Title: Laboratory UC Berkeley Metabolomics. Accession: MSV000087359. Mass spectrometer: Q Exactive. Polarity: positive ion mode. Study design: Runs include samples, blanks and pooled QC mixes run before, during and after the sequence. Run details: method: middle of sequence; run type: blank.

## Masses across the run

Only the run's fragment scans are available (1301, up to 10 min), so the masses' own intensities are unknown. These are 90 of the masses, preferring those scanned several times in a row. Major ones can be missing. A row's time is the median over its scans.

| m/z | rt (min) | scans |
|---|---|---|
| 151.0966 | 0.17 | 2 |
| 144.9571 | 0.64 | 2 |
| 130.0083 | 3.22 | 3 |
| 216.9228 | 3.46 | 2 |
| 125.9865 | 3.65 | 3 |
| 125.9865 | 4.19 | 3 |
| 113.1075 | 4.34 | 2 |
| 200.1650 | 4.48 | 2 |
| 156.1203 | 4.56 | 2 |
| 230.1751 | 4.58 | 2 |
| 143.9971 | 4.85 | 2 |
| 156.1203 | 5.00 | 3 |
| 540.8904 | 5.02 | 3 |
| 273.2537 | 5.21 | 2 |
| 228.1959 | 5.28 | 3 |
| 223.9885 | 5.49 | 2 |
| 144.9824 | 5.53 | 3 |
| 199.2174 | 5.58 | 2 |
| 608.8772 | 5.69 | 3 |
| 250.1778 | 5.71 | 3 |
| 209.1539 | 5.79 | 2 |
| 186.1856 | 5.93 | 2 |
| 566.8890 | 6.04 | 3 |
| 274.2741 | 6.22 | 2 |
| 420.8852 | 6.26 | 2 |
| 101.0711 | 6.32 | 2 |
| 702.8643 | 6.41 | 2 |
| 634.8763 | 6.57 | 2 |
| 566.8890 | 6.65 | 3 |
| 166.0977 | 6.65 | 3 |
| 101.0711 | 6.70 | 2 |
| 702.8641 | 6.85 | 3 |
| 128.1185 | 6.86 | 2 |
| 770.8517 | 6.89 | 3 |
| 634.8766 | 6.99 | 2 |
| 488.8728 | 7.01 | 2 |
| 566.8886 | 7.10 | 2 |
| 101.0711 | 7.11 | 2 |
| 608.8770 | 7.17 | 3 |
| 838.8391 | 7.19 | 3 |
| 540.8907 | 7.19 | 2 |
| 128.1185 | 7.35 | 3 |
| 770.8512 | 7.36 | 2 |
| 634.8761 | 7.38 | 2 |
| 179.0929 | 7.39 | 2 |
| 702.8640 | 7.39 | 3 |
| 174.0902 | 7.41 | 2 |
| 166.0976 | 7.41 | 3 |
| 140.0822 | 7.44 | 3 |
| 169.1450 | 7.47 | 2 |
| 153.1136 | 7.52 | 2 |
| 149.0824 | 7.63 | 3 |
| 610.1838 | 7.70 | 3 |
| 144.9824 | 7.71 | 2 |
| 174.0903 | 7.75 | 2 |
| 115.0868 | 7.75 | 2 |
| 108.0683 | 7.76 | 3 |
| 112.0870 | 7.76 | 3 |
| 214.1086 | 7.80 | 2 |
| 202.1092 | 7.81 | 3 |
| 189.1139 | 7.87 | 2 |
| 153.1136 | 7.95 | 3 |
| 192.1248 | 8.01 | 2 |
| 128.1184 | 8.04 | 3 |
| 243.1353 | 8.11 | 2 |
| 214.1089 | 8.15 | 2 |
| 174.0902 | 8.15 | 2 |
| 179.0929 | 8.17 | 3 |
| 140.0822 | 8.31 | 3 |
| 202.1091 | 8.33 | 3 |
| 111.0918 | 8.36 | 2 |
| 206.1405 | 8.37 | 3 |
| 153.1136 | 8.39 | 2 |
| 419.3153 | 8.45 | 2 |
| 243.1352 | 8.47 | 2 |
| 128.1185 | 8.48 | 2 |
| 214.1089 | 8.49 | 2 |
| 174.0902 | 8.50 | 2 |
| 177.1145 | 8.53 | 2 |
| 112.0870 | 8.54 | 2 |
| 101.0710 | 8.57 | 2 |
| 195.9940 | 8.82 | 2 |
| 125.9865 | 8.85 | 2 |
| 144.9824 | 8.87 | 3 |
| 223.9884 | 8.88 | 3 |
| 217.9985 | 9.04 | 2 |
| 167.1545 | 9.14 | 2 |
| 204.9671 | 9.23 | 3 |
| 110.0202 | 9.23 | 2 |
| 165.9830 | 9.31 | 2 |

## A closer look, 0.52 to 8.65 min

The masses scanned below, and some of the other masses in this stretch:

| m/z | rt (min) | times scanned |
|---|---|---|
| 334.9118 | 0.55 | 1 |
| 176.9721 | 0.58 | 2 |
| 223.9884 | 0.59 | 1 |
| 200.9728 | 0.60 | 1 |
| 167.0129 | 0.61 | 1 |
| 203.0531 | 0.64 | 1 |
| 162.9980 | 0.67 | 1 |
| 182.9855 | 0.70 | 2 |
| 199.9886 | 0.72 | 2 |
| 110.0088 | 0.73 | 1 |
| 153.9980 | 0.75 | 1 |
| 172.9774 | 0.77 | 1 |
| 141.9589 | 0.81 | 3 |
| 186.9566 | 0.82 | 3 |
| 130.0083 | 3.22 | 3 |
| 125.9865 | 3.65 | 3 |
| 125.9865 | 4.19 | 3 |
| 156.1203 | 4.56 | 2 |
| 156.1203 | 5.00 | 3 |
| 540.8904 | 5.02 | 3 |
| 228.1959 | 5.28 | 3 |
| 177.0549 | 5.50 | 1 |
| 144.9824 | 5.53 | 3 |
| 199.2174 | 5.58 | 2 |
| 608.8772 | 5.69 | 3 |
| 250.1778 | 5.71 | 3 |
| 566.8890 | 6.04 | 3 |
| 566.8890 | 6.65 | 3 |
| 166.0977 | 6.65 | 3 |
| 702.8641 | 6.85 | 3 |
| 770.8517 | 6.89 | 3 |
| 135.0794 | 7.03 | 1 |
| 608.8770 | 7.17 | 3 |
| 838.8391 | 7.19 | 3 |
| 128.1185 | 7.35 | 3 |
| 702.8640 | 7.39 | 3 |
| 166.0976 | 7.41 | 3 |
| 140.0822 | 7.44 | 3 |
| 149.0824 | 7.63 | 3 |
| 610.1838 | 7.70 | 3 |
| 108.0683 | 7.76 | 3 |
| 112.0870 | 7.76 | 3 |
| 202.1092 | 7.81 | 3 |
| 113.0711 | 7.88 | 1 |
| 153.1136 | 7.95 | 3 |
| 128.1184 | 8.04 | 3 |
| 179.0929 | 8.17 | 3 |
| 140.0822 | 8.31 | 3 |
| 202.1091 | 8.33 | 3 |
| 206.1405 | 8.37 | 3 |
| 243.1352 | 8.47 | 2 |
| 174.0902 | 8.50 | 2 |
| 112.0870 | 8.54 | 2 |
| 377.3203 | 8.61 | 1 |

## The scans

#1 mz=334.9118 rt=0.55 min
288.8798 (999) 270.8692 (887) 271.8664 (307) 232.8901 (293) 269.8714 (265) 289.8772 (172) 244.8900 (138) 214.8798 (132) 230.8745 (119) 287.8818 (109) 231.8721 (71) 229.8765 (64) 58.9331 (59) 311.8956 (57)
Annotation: Likely inorganic or metal-containing ion. (p = 0.80)

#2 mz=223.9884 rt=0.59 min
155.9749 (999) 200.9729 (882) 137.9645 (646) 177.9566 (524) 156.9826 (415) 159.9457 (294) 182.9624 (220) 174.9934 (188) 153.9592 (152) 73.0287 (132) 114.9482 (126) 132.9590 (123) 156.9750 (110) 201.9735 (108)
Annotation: Likely inorganic or metal-containing ion. (p = 0.80)

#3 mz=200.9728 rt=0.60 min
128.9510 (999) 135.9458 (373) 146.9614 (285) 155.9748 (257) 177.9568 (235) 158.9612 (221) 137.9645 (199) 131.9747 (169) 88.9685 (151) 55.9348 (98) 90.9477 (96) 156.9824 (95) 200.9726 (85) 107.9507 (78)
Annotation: Losses from the precursor: C2H2O to 158.9612.

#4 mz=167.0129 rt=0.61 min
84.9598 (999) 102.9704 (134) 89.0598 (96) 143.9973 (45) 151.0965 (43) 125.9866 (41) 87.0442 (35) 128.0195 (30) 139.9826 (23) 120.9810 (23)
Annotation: Likely inorganic or metal-containing ion. (p = 0.80)

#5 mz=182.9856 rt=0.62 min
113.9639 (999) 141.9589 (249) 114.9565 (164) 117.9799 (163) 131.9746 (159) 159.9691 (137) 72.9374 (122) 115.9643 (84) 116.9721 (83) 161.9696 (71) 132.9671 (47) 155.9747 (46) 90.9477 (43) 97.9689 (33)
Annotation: Likely inorganic or metal-containing ion. (p = 0.80)

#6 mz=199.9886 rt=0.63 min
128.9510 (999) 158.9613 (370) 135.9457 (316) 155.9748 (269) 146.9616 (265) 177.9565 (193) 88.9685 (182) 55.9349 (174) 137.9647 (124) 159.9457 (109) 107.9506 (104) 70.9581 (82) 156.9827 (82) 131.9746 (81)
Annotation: Likely inorganic or metal-containing ion. (p = 0.80)

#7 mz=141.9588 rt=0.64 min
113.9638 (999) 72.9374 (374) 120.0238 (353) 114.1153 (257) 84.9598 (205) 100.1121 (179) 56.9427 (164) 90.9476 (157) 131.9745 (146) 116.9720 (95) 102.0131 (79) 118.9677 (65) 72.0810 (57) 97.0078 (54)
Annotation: Likely inorganic or metal-containing ion. (p = 0.80)

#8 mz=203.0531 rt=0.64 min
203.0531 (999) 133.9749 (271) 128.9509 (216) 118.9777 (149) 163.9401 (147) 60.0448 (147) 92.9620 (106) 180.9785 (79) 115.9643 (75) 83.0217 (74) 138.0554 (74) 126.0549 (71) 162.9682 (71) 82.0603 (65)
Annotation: Ion formula probably C6H12NaO6+. The call may need more than this one scan. Some main peaks are unassigned, so the spectrum may be mixed.

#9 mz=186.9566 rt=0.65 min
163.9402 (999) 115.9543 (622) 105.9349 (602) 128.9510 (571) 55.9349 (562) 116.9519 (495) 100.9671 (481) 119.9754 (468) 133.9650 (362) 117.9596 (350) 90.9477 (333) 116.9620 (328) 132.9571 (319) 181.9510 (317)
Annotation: Likely inorganic or metal-containing ion. (p = 0.80)

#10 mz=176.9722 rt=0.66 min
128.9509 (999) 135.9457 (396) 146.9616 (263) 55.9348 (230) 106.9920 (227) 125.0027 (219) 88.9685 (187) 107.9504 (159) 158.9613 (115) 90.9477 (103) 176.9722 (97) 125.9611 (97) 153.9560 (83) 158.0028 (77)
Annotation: Likely inorganic or metal-containing ion. (p = 0.80)

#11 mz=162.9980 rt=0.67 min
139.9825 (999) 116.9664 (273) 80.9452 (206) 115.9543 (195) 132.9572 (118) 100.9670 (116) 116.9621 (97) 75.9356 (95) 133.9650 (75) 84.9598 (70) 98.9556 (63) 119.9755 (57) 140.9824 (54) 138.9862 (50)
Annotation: Likely inorganic or metal-containing ion. (p = 0.65)

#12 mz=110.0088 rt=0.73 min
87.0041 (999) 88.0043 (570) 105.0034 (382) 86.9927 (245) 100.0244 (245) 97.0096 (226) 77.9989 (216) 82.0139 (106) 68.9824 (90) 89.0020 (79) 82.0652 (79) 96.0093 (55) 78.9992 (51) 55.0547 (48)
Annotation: Reads as magnesium adduct ion (MgC3H4NO2+). (p = 0.94)

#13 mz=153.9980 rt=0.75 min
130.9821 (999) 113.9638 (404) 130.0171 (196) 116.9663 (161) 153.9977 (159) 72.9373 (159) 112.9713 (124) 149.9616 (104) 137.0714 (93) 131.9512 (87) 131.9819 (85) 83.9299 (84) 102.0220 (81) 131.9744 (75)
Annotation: Likely inorganic or metal-containing ion. (p = 0.80)

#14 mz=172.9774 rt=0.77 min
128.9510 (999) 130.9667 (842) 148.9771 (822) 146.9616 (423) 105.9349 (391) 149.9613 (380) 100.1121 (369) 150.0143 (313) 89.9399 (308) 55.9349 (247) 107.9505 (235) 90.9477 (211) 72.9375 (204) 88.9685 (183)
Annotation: Likely inorganic or metal-containing ion. (p = 0.80)

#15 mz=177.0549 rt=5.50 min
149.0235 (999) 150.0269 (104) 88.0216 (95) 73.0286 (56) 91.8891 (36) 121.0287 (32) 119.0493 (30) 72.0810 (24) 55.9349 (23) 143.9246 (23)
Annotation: Likely Monoethyl phthalate, CCOC(=O)c1ccccc1C(=O)O (C10H10O4, [M+H-H2O]+). (p = 0.74).
Fragment ions: m/z 149.0235 C8H5O3+ (loss of C2H4); m/z 73.0286 C3H5O2+
Possible structures for C10H10O4 [M+H-H2O]+ (probability): Monoethyl phthalate, CCOC(=O)c1ccccc1C(=O)O 74%; not listed 26%

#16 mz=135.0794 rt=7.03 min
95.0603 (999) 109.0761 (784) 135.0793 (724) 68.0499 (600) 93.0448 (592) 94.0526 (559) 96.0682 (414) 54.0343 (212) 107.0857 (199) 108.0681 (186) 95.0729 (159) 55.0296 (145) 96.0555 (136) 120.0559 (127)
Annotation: Losses from the precursor: HCN to 108.0681, CO to 107.0857. Low-mass fragments fit 107.0857 C8H11+, 96.0555 C4H6N3+, 95.0603 C5H7N2+, 93.0448 C5H5N2+, 68.0499 C4H6N+.

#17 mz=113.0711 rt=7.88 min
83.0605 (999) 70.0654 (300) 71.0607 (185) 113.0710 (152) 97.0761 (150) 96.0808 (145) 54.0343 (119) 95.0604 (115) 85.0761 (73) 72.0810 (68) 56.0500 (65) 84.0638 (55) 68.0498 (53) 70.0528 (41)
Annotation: Likely formula C5H8N2O ([M+H]+, ion C5H9N2O+). (p = 0.78).
Fragment ions: m/z 113.0710 C5H9N2O+ precursor; m/z 95.0604 C5H7N2+ (loss of H2O); m/z 85.0761 C4H9N2+ (loss of CO); m/z 83.0605 C4H7N2+ (loss of CH2O); m/z 71.0607 C3H7N2+ (loss of C2H2O); m/z 70.0654 C4H8N+ (loss of HNCO); m/z 68.0498 C4H6N+ (loss of CH3NO); m/z 56.0500 C3H6N+ (loss of C2H3NO); m/z 54.0343 C3H4N+ (loss of C2H5NO)

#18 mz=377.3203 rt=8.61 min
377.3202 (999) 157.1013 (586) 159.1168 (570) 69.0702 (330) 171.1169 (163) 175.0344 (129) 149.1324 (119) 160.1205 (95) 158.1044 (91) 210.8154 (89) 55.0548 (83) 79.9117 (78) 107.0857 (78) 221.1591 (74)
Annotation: Ion formula probably C28H41+. (p = 0.79).
Fragment ions: m/z 377.3202 C28H41+ precursor; m/z 171.1169 C13H15+; m/z 159.1168 C12H15+; m/z 157.1013 C12H13+; m/z 149.1324 C11H17+; m/z 107.0857 C8H11+; m/z 69.0702 C5H9+; m/z 55.0548 C4H7+
Possible structures for C28H44O2 [M+H-2H2O]+ (probability): CC(C)C(C)C=CC(C)C1CCC2C3=CC=C4CC(O)C(O)CC4(C)C3CCC21C 5%; CC1=C(C=CC2=CCCC3(C)C2CCC3C(C)C=CC(C)C(C)C)CC(O)CC1O 5%; not listed 90%

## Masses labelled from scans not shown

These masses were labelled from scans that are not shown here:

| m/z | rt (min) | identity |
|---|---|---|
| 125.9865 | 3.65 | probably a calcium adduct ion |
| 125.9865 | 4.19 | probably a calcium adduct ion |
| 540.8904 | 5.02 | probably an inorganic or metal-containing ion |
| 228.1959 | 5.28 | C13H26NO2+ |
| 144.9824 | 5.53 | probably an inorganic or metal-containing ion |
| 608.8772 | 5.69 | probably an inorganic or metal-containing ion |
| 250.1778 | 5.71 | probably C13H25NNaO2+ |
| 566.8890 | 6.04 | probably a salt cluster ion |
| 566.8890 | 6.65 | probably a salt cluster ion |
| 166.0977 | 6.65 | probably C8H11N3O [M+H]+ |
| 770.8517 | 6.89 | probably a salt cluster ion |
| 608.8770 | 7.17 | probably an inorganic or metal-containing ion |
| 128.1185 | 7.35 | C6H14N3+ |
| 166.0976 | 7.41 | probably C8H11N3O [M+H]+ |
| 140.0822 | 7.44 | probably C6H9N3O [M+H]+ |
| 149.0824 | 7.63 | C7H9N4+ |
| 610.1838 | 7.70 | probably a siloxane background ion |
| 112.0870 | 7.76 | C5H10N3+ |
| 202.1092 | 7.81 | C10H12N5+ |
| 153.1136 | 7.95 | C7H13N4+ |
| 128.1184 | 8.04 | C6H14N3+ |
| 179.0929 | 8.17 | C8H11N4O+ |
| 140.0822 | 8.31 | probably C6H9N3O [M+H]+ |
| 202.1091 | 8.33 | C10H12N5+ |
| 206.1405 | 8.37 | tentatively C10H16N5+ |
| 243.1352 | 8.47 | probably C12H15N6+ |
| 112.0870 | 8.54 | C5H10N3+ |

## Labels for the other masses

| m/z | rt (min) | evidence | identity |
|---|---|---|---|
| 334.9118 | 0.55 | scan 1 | probably an inorganic or metal-containing ion |
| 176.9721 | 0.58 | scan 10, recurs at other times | probably an inorganic or metal-containing ion (perhaps background, or a peak's tail) |
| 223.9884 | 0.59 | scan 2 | probably an inorganic or metal-containing ion |
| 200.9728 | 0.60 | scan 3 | unknown |
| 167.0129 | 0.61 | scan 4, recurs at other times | probably an inorganic or metal-containing ion (perhaps background, or a peak's tail) |
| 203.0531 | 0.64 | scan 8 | tentatively C6H12NaO6+ (the spectrum may be mixed) |
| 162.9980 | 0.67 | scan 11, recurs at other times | probably an inorganic or metal-containing ion (perhaps background, or a peak's tail) |
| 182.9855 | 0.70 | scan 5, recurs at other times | probably an inorganic or metal-containing ion (perhaps background, or a peak's tail) |
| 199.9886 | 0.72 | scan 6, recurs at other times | probably an inorganic or metal-containing ion (perhaps background, or a peak's tail) |
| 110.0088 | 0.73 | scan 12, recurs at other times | probably a magnesium adduct ion (perhaps background, or a peak's tail) |
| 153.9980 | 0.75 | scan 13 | probably an inorganic or metal-containing ion |
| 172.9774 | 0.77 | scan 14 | probably an inorganic or metal-containing ion |
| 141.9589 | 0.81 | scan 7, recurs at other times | probably an inorganic or metal-containing ion (perhaps background, or a peak's tail) |
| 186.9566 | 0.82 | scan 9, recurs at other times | probably an inorganic or metal-containing ion (perhaps background, or a peak's tail) |
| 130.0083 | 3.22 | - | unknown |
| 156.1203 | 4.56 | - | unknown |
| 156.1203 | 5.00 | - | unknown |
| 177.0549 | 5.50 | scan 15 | likely Monoethyl phthalate, C10H10O4 [M+H-H2O]+, usually a lab contaminant |
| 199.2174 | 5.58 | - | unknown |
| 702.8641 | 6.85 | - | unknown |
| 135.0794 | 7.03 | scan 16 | unknown |
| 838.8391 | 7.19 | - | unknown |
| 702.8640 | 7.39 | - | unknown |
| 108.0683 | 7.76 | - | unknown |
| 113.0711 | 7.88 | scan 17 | probably C5H8N2O [M+H]+ |
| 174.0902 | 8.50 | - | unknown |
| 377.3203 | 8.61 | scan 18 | tentatively C28H41+ |